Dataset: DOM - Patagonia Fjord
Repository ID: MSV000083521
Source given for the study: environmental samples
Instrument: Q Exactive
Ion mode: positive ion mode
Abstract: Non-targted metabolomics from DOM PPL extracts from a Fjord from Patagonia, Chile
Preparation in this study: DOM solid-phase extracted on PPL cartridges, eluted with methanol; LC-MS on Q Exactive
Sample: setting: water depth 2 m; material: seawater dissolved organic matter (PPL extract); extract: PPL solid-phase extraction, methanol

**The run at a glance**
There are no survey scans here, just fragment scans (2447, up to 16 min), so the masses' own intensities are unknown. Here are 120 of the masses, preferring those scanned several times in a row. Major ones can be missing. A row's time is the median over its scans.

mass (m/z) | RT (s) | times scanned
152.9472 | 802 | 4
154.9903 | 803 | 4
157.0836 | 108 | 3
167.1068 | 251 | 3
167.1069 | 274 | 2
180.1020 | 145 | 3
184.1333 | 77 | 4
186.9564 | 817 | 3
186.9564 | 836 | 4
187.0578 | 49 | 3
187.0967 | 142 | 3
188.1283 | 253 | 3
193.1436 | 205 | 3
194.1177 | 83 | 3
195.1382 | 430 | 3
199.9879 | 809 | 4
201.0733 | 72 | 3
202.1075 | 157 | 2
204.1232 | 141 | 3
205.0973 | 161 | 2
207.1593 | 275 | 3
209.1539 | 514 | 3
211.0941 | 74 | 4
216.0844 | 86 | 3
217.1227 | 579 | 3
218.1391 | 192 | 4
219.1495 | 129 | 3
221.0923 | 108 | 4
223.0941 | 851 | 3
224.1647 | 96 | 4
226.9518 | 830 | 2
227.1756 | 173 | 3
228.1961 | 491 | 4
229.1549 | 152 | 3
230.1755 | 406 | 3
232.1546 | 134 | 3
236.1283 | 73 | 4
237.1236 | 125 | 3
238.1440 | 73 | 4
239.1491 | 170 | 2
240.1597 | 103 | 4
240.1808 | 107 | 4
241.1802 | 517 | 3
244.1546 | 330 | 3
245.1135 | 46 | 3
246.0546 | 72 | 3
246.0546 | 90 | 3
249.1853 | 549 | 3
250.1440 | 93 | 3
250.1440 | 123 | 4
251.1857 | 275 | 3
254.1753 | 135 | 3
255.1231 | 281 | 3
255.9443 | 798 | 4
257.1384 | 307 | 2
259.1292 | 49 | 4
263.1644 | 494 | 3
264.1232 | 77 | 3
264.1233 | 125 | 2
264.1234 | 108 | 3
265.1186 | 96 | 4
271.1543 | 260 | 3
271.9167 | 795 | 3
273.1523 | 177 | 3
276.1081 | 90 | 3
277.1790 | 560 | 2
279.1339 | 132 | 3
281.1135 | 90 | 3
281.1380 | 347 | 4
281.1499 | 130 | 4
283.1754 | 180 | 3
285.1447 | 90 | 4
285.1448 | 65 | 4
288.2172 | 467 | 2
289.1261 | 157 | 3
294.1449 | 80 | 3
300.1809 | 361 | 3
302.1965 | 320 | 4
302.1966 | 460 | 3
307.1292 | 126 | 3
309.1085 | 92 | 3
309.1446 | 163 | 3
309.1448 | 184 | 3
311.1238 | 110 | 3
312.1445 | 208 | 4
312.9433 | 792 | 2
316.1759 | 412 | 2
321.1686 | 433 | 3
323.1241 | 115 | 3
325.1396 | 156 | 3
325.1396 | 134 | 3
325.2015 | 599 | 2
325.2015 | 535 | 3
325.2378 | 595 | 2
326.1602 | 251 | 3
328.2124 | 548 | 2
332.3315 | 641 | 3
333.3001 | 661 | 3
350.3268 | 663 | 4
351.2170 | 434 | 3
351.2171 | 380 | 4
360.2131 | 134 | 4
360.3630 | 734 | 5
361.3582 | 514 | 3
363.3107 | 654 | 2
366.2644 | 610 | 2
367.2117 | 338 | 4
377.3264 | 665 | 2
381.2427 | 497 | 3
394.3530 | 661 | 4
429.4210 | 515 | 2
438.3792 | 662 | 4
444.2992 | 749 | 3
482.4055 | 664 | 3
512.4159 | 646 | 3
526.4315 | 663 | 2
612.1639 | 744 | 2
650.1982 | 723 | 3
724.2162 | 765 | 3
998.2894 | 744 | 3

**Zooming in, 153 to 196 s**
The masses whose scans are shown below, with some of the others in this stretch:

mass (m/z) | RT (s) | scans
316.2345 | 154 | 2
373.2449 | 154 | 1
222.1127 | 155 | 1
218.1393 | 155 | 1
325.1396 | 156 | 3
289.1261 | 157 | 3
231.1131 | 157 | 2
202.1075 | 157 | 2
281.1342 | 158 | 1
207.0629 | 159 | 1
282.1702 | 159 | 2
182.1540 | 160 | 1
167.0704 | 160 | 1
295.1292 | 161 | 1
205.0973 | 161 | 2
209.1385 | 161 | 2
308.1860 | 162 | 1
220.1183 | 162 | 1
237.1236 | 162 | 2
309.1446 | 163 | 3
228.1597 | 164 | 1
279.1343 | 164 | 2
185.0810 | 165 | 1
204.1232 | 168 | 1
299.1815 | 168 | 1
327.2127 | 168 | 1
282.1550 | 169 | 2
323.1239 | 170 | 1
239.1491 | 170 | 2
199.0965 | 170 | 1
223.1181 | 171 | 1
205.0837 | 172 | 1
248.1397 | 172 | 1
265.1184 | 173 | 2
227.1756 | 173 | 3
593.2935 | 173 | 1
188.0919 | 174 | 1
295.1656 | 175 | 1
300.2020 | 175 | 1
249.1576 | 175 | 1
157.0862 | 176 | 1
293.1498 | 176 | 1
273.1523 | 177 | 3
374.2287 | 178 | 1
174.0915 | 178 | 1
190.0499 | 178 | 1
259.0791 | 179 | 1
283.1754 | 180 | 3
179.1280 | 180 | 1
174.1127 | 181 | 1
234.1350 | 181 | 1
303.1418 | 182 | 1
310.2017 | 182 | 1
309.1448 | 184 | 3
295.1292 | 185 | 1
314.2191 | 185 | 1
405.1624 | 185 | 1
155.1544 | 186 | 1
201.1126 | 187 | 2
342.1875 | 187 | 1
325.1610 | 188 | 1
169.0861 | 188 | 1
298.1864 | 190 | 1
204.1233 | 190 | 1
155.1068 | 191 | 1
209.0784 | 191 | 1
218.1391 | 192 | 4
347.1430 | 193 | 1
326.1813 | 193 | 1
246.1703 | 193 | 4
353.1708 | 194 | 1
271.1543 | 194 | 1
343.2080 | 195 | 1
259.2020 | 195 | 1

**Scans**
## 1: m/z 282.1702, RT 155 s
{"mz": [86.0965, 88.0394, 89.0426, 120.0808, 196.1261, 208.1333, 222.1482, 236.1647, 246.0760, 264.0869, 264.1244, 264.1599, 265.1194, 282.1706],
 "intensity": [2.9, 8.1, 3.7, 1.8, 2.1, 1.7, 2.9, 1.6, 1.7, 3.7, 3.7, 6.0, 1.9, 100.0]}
Likely formula C15H23NO4 ([M+H]+, ion C15H24NO4+).
Annotated peaks: 282.1706 precursor; 264.1599 C15H22NO3+ loss of H2O; 236.1647 C14H22NO2+ loss of CH2O2; 222.1482 C13H20NO2+ loss of C2H4O2; 208.1333 C12H18NO2+ loss of C3H6O2; 120.0808 C8H10N+; 88.0394 C3H6NO2+; 86.0965 C5H12N+

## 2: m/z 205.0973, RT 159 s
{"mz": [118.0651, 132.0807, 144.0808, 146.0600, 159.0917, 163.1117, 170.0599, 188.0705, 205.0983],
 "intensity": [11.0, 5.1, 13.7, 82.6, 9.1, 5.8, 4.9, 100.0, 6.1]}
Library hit: Tryptophan; C11H12N2O2; [M+H]+; c1cccc2c(CC(N)C(=O)O)c[nH]c12. The isomer O=C(O)CNCc1c[nH]c2ccccc12 fits about as well. (Indoles and derivatives).
Annotated peaks: 205.0983 precursor; 188.0705 C11H10NO2+ loss of NH3; 170.0599 C11H8NO+ loss of H2O + NH3; 159.0917 C10H11N2+ loss of CH2O2; 146.0600 C9H8NO+ loss of C2H5NO; 144.0808 C10H10N+ loss of CH3NO2; 132.0807 C9H10N+ loss of C2H3NO2; 118.0651 C8H8N+ loss of C3H5NO2

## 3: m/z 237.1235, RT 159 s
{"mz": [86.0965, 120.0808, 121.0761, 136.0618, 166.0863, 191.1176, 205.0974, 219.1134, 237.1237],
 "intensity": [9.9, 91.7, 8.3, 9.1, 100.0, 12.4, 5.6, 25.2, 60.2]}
[M+H]+ of C12H16N2O3; a weak lead is Ala-phe, CC(N)C(=O)NC(Cc1ccccc1)C(=O)O or something close to it.
Annotated peaks: 237.1237 precursor; 219.1134 C12H15N2O2+ loss of H2O; 205.0974 C11H13N2O2+ loss of CH4O; 191.1176 C11H15N2O+ loss of CH2O2; 166.0863 C9H12NO2+ loss of C3H5NO; 121.0761 C7H9N2+; 120.0808 C8H10N+; 86.0965 C5H12N+

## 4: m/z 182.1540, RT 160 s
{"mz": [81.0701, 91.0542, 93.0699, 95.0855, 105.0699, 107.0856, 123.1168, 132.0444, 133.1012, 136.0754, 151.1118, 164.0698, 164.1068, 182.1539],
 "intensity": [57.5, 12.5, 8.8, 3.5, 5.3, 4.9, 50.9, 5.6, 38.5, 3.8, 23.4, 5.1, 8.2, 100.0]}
The ion is C11H20NO+.
Annotated peaks: 182.1539 precursor; 151.1118 C10H15O+ loss of CH5N; 123.1168 C9H15+ loss of C2H5NO; 107.0856 C8H11+ loss of C3H9NO; 105.0699 C8H9+; 95.0855 C7H11+ loss of C4H9NO; 93.0699 C7H9+ loss of C4H11NO; 91.0542 C7H7+; 81.0701 C6H9+

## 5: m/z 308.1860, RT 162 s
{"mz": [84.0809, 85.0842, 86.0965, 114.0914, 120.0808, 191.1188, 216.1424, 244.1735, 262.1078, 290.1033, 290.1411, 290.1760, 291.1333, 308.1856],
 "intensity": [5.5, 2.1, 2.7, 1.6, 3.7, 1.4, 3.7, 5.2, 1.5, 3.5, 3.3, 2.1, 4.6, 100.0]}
Tentative composition C17H26NO4+. This scan alone may not settle the call.

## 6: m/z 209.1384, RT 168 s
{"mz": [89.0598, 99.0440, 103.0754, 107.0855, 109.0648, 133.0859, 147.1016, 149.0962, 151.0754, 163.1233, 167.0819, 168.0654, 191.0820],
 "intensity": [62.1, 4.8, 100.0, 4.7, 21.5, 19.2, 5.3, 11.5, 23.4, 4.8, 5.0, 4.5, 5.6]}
[M+H]+ of C9H20O5, probably COCCOCCOCCOCCO. Likely class: Organooxygen compounds.
Candidates for C9H20O5 [M+H]+, with the chance of each: COCCOCCOCCOCCO, p=78%; something else, p=22%
Annotated peaks: 147.1016 C7H15O3+ loss of C2H6O2; 109.0648 C7H9O+; 107.0855 C8H11+; 103.0754 C5H11O2+; 99.0440 C5H7O2+; 89.0598 C4H9O2+

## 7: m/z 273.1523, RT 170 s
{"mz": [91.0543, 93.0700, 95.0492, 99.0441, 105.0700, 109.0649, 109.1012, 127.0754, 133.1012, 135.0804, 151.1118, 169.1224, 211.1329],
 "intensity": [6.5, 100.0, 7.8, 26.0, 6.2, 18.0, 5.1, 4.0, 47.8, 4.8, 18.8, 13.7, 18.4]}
Tentative composition C14H25O3S+.
Annotated peaks: 211.1329 C12H19O3+ loss of C2H6S; 169.1224 C10H17O2+; 151.1118 C10H15O+; 135.0804 C9H11O+; 127.0754 C7H11O2+; 109.1012 C8H13+; 109.0649 C7H9O+; 105.0700 C8H9+; 99.0441 C5H7O2+; 95.0492 C6H7O+; 93.0700 C7H9+; 91.0543 C7H7+

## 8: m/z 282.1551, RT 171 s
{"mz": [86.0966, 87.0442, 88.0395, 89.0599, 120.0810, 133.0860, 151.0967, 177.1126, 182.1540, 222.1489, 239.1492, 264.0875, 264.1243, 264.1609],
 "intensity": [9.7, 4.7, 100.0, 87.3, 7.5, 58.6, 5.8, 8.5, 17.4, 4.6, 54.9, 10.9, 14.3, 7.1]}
[M+H]+ of C11H23NO7, probably NC(=O)OCCOCCOCCOCCOCCO. Likely class: Carboxylic acids and derivatives.
Candidates for C11H23NO7 [M+H]+, with the chance of each: NC(=O)OCCOCCOCCOCCOCCO, p=71%; something else, p=29%
Annotated peaks: 239.1492 C10H23O6+ loss of HNCO; 177.1126 C8H17O4+; 151.0967 C6H15O4+; 120.0810 C8H10N+; 89.0599 C4H9O2+; 88.0395 C3H6NO2+; 87.0442 C4H7O2+; 86.0966 C5H12N+

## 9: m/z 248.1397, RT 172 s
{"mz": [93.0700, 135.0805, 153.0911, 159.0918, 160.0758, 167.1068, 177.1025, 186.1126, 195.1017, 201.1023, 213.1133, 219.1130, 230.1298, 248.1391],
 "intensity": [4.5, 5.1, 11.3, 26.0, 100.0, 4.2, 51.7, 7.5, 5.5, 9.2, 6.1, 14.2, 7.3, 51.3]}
[M+H]+ of C13H17N3O2; a weak lead is 3-amino-N-[2-(5-hydroxy-1H-indol-3-yl)ethyl]propanamide, NCCC(=O)NCCc1c[nH]c2ccc(O)cc12 or something close to it. Likely class: Indoles and derivatives.
Candidates for C13H17N3O2 [M+H]+, with the chance of each: 3-amino-N-[2-(5-hydroxy-1H-indol-3-yl)ethyl]propanamide, NCCC(=O)NCCc1c[nH]c2ccc(O)cc12, p=33%; something else, p=67%
Annotated peaks: 248.1391 precursor; 230.1298 C13H16N3O+ loss of H2O; 219.1130 C12H15N2O2+ loss of CH3N; 201.1023 C12H13N2O+ loss of CH5NO; 177.1025 C10H13N2O+ loss of C3H5NO; 167.1068 C10H15O2+ loss of C3H3N3; 160.0758 C10H10NO+ loss of C3H8N2O; 159.0918 C10H11N2+ loss of C3H7NO2; 153.0911 C9H13O2+ loss of C4H5N3; 135.0805 C9H11O+; 93.0700 C7H9+

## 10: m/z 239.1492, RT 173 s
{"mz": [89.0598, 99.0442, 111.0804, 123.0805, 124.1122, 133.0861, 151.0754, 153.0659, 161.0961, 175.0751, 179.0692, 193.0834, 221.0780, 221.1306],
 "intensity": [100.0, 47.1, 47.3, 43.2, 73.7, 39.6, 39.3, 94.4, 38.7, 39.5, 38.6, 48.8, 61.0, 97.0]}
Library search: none. Formula: undetermined. By mass alone: 153.0659 C7H9N2O2+, 124.1122 C8H14N+, 89.0598 C4H9O2+.

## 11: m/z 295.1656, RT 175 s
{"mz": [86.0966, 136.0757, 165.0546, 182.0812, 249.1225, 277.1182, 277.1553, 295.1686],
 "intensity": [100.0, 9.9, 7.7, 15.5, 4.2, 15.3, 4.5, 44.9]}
[M+H]+ of C15H22N2O4; a weak lead is H-Leu-Tyr-OH, CC(C)CC(N)C(=O)NC(Cc1ccc(O)cc1)C(=O)O or something close to it. Likely class: Carboxylic acids and derivatives.
Annotated peaks: 295.1686 precursor; 277.1553 C15H21N2O3+ loss of H2O; 249.1225 C13H17N2O3+ loss of C2H6O; 182.0812 C9H12NO3+; 165.0546 C9H9O3+; 136.0757 C8H10NO+; 86.0966 C5H12N+

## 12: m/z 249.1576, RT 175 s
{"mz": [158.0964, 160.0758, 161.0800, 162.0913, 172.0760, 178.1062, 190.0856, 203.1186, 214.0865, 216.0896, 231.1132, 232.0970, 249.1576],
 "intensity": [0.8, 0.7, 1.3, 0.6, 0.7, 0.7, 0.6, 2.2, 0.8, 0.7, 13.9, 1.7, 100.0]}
The ion is C12H22N2NaO2+. Another ion of the same compound would help confirm this.

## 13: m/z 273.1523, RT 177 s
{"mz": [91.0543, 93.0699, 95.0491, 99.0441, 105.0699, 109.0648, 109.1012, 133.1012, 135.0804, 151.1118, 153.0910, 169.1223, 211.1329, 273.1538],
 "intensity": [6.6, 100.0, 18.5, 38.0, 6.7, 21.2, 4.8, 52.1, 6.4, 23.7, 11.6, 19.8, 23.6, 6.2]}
Tentative composition C14H25O3S+.
Annotated peaks: 273.1538 precursor; 211.1329 C12H19O3+ loss of C2H6S; 169.1223 C10H17O2+; 153.0910 C9H13O2+; 151.1118 C10H15O+; 135.0804 C9H11O+; 109.1012 C8H13+; 109.0648 C7H9O+; 105.0699 C8H9+; 99.0441 C5H7O2+; 95.0491 C6H7O+; 93.0699 C7H9+; 91.0543 C7H7+

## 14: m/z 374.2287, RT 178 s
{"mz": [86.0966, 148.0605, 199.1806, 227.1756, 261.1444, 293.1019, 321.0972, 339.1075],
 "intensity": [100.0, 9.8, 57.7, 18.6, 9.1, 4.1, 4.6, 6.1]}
Likely formula C17H31N3O6 ([M+H]+, ion C17H32N3O6+).
Candidates for C17H31N3O6 [M+H]+, with the chance of each: Ile-Ile-Glu, CCC(C)C(N)C(=O)NC(C(=O)NC(CCC(=O)O)C(=O)O)C(C)CC, p=6%; Leu-Leu-Glu, CC(C)CC(N)C(=O)NC(CC(C)C)C(=O)NC(CCC(=O)O)C(=O)O, p=6%; Ile-Leu-Glu, CCC(C)C(N)C(=O)NC(CC(C)C)C(=O)NC(CCC(=O)O)C(=O)O, p=5%; something else, p=83%
Annotated peaks: 261.1444 C11H21N2O5+; 227.1756 C12H23N2O2+; 199.1806 C11H23N2O+; 148.0605 C5H10NO4+; 86.0966 C5H12N+

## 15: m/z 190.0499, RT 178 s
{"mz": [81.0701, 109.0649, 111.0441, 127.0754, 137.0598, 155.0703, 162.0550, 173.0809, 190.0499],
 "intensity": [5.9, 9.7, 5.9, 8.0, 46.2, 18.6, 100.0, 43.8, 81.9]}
Tentatively Kynurenic acid, O=C(O)c1cc(=O)c2ccccc2[nH]1 (C10H7NO3, [M+H]+).

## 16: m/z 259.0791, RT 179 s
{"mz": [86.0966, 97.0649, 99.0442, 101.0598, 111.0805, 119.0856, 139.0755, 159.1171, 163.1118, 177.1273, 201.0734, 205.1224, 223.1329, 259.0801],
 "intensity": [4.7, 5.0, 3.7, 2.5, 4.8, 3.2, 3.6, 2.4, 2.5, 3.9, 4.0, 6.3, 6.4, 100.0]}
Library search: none. Formula: undetermined. By mass alone: 119.0856 C9H11+, 101.0598 C5H9O2+, 99.0442 C5H7O2+, 97.0649 C6H9O+.

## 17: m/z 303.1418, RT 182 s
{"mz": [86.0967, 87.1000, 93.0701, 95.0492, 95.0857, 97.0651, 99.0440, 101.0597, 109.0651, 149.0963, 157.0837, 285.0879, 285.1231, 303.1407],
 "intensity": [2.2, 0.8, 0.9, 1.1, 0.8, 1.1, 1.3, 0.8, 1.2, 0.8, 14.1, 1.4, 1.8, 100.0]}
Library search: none. Formula: undetermined. Losses from the precursor: C6H10O4 to 157.0837. By mass alone: 149.0963 C10H13O+, 109.0651 C7H9O+, 101.0597 C5H9O2+, 99.0440 C5H7O2+, 97.0651 C6H9O+, 95.0857 C7H11+, 95.0492 C6H7O+, 93.0701 C7H9+, 86.0967 C5H12N+.

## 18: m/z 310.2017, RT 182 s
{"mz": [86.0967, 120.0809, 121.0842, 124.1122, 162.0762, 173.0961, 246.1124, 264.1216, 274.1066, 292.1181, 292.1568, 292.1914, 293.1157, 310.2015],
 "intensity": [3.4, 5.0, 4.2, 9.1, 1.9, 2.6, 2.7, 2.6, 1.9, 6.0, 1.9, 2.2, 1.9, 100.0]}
The ion is C17H28NO4+. This scan alone may not settle the call.

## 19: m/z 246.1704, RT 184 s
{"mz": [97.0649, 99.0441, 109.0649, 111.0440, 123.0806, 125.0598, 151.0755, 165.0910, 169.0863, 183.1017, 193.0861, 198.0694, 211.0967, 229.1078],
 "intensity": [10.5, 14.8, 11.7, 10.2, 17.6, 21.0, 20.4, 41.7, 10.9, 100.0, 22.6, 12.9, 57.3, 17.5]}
Tentative composition C12H24NO4+.
Annotated peaks: 183.1017 C10H15O3+; 169.0863 C9H13O3+; 165.0910 C10H13O2+; 151.0755 C9H11O2+; 125.0598 C7H9O2+; 111.0440 C6H7O2+; 109.0649 C7H9O+; 99.0441 C5H7O2+; 97.0649 C6H9O+

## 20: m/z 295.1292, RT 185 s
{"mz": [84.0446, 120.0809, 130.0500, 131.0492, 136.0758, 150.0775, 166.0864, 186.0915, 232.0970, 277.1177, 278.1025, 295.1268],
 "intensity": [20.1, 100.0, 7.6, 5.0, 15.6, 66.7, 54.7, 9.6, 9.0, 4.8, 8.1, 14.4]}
[M+H]+ of C14H18N2O5, probably Glutamylphenylalanine, NC(CCC(=O)NC(Cc1ccccc1)C(=O)O)C(=O)O. Likely class: Carboxylic acids and derivatives.
Candidates for C14H18N2O5 [M+H]+, with the chance of each: Glutamylphenylalanine, NC(CCC(=O)NC(Cc1ccccc1)C(=O)O)C(=O)O, p=78%; something else, p=22%
Annotated peaks: 295.1268 precursor; 278.1025 C14H16NO5+ loss of NH3; 277.1177 C14H17N2O4+ loss of H2O; 232.0970 C13H14NO3+ loss of CH5NO2; 186.0915 C12H12NO+; 166.0864 C9H12NO2+; 136.0758 C8H10NO+; 131.0492 C9H7O+; 130.0500 C5H8NO3+; 120.0809 C8H10N+ phenylalanine immonium; 84.0446 C4H6NO+

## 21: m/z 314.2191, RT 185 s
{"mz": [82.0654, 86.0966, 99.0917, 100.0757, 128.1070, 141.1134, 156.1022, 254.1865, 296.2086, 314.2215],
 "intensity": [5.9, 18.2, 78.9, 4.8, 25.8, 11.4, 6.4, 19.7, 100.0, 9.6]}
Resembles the [M+H]+ spectrum of leupeptin (CC(=O)NC(CC(C)C)C(=O)NC(CC(C)C)C(=O)NC(C=O)CCCN=C(N)N, m/z 427.3027); the precursor differs by -C6H11NO. (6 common, 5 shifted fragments) Likely C14H27N5O3, observed as [M+H]+. The link is tentative.
Annotated peaks: 314.2215 precursor; 296.2086 C14H26N5O2+ loss of H2O; 254.1865 C13H24N3O2+ loss of CH4N2O; 156.1022 C8H14NO2+; 141.1134 C6H13N4+; 128.1070 C7H14NO+; 100.0757 C5H10NO+; 99.0917 C5H11N2+; 86.0966 C5H12N+; 82.0654 C5H8N+

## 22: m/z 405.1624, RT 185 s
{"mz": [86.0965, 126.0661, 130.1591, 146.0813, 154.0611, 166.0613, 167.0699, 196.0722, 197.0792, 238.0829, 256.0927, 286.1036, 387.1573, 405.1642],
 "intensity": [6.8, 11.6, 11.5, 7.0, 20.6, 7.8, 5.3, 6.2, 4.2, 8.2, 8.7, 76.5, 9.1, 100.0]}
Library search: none. Tentative formulas, best first: C15H25N4O9+, score 0.46. By mass alone: 154.0611 C6H8N3O2+, 146.0813 C6H12NO3+, 130.1591 C8H20N+, 126.0661 C5H8N3O+, 86.0965 C5H12N+.

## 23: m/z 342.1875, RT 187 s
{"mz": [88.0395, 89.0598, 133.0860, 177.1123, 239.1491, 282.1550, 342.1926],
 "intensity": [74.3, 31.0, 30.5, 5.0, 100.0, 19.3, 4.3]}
Tentative composition C12H28N3O8+.
Annotated peaks: 282.1550 C11H24NO7+ loss of CH4N2O; 239.1491 C10H23O6+; 177.1123 C8H17O4+; 89.0598 C4H9O2+; 88.0395 C3H6NO2+

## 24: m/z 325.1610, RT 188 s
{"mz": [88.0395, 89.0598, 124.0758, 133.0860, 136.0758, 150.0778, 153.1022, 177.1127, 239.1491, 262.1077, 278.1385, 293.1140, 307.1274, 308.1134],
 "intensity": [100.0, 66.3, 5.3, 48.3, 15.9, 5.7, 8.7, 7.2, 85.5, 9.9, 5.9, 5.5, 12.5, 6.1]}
Tentative composition C12H25N2O8+.
Annotated peaks: 239.1491 C10H23O6+ loss of C2H2N2O2; 177.1127 C8H17O4+; 153.1022 C8H13N2O+; 136.0758 C8H10NO+; 124.0758 C7H10NO+; 89.0598 C4H9O2+; 88.0395 C3H6NO2+

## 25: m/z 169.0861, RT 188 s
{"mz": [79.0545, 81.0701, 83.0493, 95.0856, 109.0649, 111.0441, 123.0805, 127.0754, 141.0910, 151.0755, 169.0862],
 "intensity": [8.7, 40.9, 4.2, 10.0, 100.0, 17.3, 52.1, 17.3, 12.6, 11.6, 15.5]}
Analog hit: 3-hydroxy-4,6-nonadienoic acid | CCC=CC=CC(O)CC(=O)O | [M+H-H2O]+ | delta +15.9949 | +O. 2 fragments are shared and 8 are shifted. Ion formula C9H13O3+. The formula is firmer than the structure.
Annotated peaks: 169.0862 precursor; 151.0755 C9H11O2+ loss of H2O; 127.0754 C7H11O2+ loss of C2H2O; 111.0441 C6H7O2+ loss of C3H6O; 109.0649 C7H9O+ loss of C2H4O2; 83.0493 C5H7O+ loss of C4H6O2; 81.0701 C6H9+ loss of C3H4O3; 79.0545 C6H7+ loss of C3H6O3

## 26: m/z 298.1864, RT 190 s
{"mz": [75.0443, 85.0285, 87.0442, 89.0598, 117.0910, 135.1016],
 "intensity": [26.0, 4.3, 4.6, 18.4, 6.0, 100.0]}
Likely formula C12H24O7 ([M+NH4]+, ion C12H28NO7+).
Annotated peaks: 135.1016 C6H15O3+; 117.0910 C6H13O2+; 89.0598 C4H9O2+; 87.0442 C4H7O2+; 85.0285 C4H5O2+; 75.0443 C3H7O2+

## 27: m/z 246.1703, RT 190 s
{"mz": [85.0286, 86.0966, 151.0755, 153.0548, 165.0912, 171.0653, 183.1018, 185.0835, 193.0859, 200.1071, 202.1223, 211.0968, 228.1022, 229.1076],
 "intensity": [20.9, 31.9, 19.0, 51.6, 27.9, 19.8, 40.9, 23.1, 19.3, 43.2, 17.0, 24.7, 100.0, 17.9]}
Tentative composition C12H24NO4+.

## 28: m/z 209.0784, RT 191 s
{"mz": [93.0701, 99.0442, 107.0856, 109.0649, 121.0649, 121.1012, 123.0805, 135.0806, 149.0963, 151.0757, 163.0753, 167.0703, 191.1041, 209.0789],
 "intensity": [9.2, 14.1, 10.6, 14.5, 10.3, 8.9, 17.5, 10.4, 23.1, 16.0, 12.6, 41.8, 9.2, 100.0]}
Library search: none. Formula: undetermined. By mass alone: 167.0703 C9H11O3+, 109.0649 C7H9O+, 107.0856 C8H11+, 99.0442 C5H7O2+, 93.0701 C7H9+.

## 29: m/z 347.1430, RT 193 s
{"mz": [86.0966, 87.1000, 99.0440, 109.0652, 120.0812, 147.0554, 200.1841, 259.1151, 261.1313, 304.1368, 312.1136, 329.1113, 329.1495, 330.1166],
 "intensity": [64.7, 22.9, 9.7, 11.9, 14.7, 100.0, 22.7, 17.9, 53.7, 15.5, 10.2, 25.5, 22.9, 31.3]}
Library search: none. Tentative formulas, best first: C18H23N2O3S+, score 0.83; C12H24N2NaO8+, score 0.16. If right, neutral C18H22N2O3S, [M+H]+. Assuming C18H23N2O3S+: assigned ions: 330.1166 C18H20NO3S+, 304.1368 C17H22NO2S+, 261.1313 C16H21OS+, 259.1151 C16H19OS+, 147.0554 C8H7N2O+, 120.0812 C8H10N+, 109.0652 C7H9O+, 99.0440 C5H7O2+, 86.0966 C5H12N+. Losses from the precursor: NH3 to 330.1166, HNCO to 304.1368.

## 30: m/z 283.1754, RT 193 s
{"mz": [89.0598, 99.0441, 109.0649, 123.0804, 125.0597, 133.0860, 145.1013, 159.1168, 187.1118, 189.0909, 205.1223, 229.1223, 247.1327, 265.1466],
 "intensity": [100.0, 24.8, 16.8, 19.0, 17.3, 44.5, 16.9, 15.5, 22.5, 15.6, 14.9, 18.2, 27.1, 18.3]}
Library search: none. Tentative formulas, best first: C12H27O7+, score 0.25. By mass alone: 89.0598 C4H9O2+.

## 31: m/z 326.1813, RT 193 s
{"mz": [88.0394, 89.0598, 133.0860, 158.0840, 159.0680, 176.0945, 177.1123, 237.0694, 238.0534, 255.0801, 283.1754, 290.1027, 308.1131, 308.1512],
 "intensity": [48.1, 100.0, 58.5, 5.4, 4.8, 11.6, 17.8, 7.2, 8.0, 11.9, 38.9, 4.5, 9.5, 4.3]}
Tentatively NC(=O)OCCOCCOCCOCCOCCOCCO (C13H27NO8, [M+H]+).
Candidates for C13H27NO8 [M+H]+, with the chance of each: NC(=O)OCCOCCOCCOCCOCCOCCO, p=65%; something else, p=35%
Annotated peaks: 283.1754 C12H27O7+ loss of HNCO; 177.1123 C8H17O4+; 89.0598 C4H9O2+; 88.0394 C3H6NO2+

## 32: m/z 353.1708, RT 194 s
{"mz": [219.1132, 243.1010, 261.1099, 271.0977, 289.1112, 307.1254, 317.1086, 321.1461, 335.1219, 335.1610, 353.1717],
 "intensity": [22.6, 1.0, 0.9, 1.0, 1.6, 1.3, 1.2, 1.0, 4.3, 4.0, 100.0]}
Tentative composition C17H25N2O6+. Another ion of the same compound would help confirm this.
Annotated peaks: 353.1717 precursor; 335.1610 C17H23N2O5+ loss of H2O; 243.1010 C15H15O3+; 219.1132 C12H15N2O2+

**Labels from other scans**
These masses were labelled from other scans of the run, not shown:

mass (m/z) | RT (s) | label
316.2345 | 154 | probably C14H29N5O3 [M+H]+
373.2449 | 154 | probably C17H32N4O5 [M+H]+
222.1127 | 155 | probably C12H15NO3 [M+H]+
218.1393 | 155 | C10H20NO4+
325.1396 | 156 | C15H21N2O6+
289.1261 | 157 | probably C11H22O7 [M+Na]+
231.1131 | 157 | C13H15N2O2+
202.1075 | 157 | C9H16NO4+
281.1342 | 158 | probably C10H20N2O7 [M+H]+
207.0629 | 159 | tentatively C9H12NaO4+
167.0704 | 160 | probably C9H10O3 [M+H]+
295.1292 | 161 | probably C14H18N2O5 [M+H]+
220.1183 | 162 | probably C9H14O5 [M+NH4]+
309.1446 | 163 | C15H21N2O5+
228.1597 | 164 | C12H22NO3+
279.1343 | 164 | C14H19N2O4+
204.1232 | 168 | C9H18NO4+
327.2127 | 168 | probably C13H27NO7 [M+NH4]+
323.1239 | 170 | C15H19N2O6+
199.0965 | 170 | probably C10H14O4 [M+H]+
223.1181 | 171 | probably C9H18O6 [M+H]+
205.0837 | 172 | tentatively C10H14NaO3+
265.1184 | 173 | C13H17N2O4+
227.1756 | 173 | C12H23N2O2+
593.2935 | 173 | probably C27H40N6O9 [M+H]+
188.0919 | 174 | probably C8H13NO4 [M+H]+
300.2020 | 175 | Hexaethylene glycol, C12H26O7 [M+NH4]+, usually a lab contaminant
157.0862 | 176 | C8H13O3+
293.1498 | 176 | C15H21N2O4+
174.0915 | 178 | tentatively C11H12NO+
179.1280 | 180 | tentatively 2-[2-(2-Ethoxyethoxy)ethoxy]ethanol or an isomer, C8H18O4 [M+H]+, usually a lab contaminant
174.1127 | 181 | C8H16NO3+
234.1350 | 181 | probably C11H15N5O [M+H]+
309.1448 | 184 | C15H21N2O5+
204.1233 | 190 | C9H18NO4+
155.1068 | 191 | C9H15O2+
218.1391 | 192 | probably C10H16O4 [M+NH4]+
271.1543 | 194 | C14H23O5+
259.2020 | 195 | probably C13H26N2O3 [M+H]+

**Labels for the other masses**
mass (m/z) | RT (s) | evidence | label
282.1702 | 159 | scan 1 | probably C15H23NO4 [M+H]+
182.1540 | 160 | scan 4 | C11H20NO+
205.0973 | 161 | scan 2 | putatively Tryptophan or an isomer, C11H12N2O2 [M+H]+
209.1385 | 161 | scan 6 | likely COCCOCCOCCOCCO, C9H20O5 [M+H]+, usually a lab contaminant
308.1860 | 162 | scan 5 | tentatively C17H26NO4+
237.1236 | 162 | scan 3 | tentatively Ala-phe or an isomer, C12H16N2O3 [M+H]+
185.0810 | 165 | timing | probably [M+H-H2O]+ of the molecule that gives 220.1183 (C9H14O5)
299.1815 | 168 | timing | probably [M+NH4]+ of the molecule that gives 282.1550 (likely NC(=O)OCCOCCOCCOCCOCCO), usually a lab contaminant
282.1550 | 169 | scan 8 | likely NC(=O)OCCOCCOCCOCCOCCO, C11H23NO7 [M+H]+, usually a lab contaminant
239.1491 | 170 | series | likely an ethoxylated polymer, one of a series with steps of C2H4O
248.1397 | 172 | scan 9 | tentatively 3-amino-N-[2-(5-hydroxy-1H-indol-3-yl)ethyl]propanamide or an isomer, C13H17N3O2 [M+H]+
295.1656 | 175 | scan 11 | tentatively H-Leu-Tyr-OH or an isomer, C15H22N2O4 [M+H]+
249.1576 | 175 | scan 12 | probably C12H22N2NaO2+
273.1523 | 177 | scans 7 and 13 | tentatively C14H25O3S+
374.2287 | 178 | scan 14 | probably C17H31N3O6 [M+H]+
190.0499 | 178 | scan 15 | tentatively Kynurenic acid, C10H7NO3 [M+H]+
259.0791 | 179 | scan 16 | unassigned
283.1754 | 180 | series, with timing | probably [M+H]+ of the molecule that gives 300.2020 (Hexaethylene glycol), usually a lab contaminant
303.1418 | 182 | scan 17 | unassigned
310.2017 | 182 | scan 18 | probably C17H28NO4+
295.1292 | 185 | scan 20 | likely Glutamylphenylalanine, C14H18N2O5 [M+H]+
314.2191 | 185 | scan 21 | probably C14H27N5O3 [M+H]+
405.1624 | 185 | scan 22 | unassigned
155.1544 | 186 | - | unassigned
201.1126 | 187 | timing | probably [M+H]+ of the molecule that gives 218.1391 (C10H16O4)
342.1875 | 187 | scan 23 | tentatively C12H28N3O8+
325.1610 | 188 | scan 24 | tentatively C12H25N2O8+
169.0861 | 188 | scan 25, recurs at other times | C9H13O3+ (perhaps background, or a peak's tail)
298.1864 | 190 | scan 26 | probably C12H24O7 [M+NH4]+
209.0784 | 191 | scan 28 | unassigned
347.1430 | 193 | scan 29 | unassigned
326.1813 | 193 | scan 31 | tentatively NC(=O)OCCOCCOCCOCCOCCOCCO, C13H27NO8 [M+H]+, usually a lab contaminant
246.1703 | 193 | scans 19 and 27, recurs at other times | tentatively C12H24NO4+ (perhaps background, or a peak's tail)
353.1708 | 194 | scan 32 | tentatively C17H25N2O6+
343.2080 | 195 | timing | probably [M+NH4]+ of the molecule that gives 326.1813 (tentatively NC(=O)OCCOCCOCCOCCOCCOCCO), usually a lab contaminant

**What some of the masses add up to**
- At 162 s, 2 masses probably come from one molecule, C9H14O5: 220.1183 [M+NH4]+ and 185.0810 [M+H-H2O]+.
- At 169 s, 2 masses probably come from one molecule, likely NC(=O)OCCOCCOCCOCCOCCO (C11H23NO7), usually a lab contaminant: 282.1550 [M+H]+ and 299.1815 [M+NH4]+.
- At 175 s, 2 masses probably come from one molecule, Hexaethylene glycol (C12H26O7), usually a lab contaminant: 300.2020 [M+NH4]+ and 283.1754 [M+H]+.
- At 192 s, 2 masses probably come from one molecule, C10H16O4: 218.1391 [M+NH4]+ and 201.1126 [M+H]+.
- At 193 s, 2 masses probably come from one molecule, tentatively NC(=O)OCCOCCOCCOCCOCCOCCO (C13H27NO8), usually a lab contaminant: 326.1813 [M+H]+ and 343.2080 [M+NH4]+.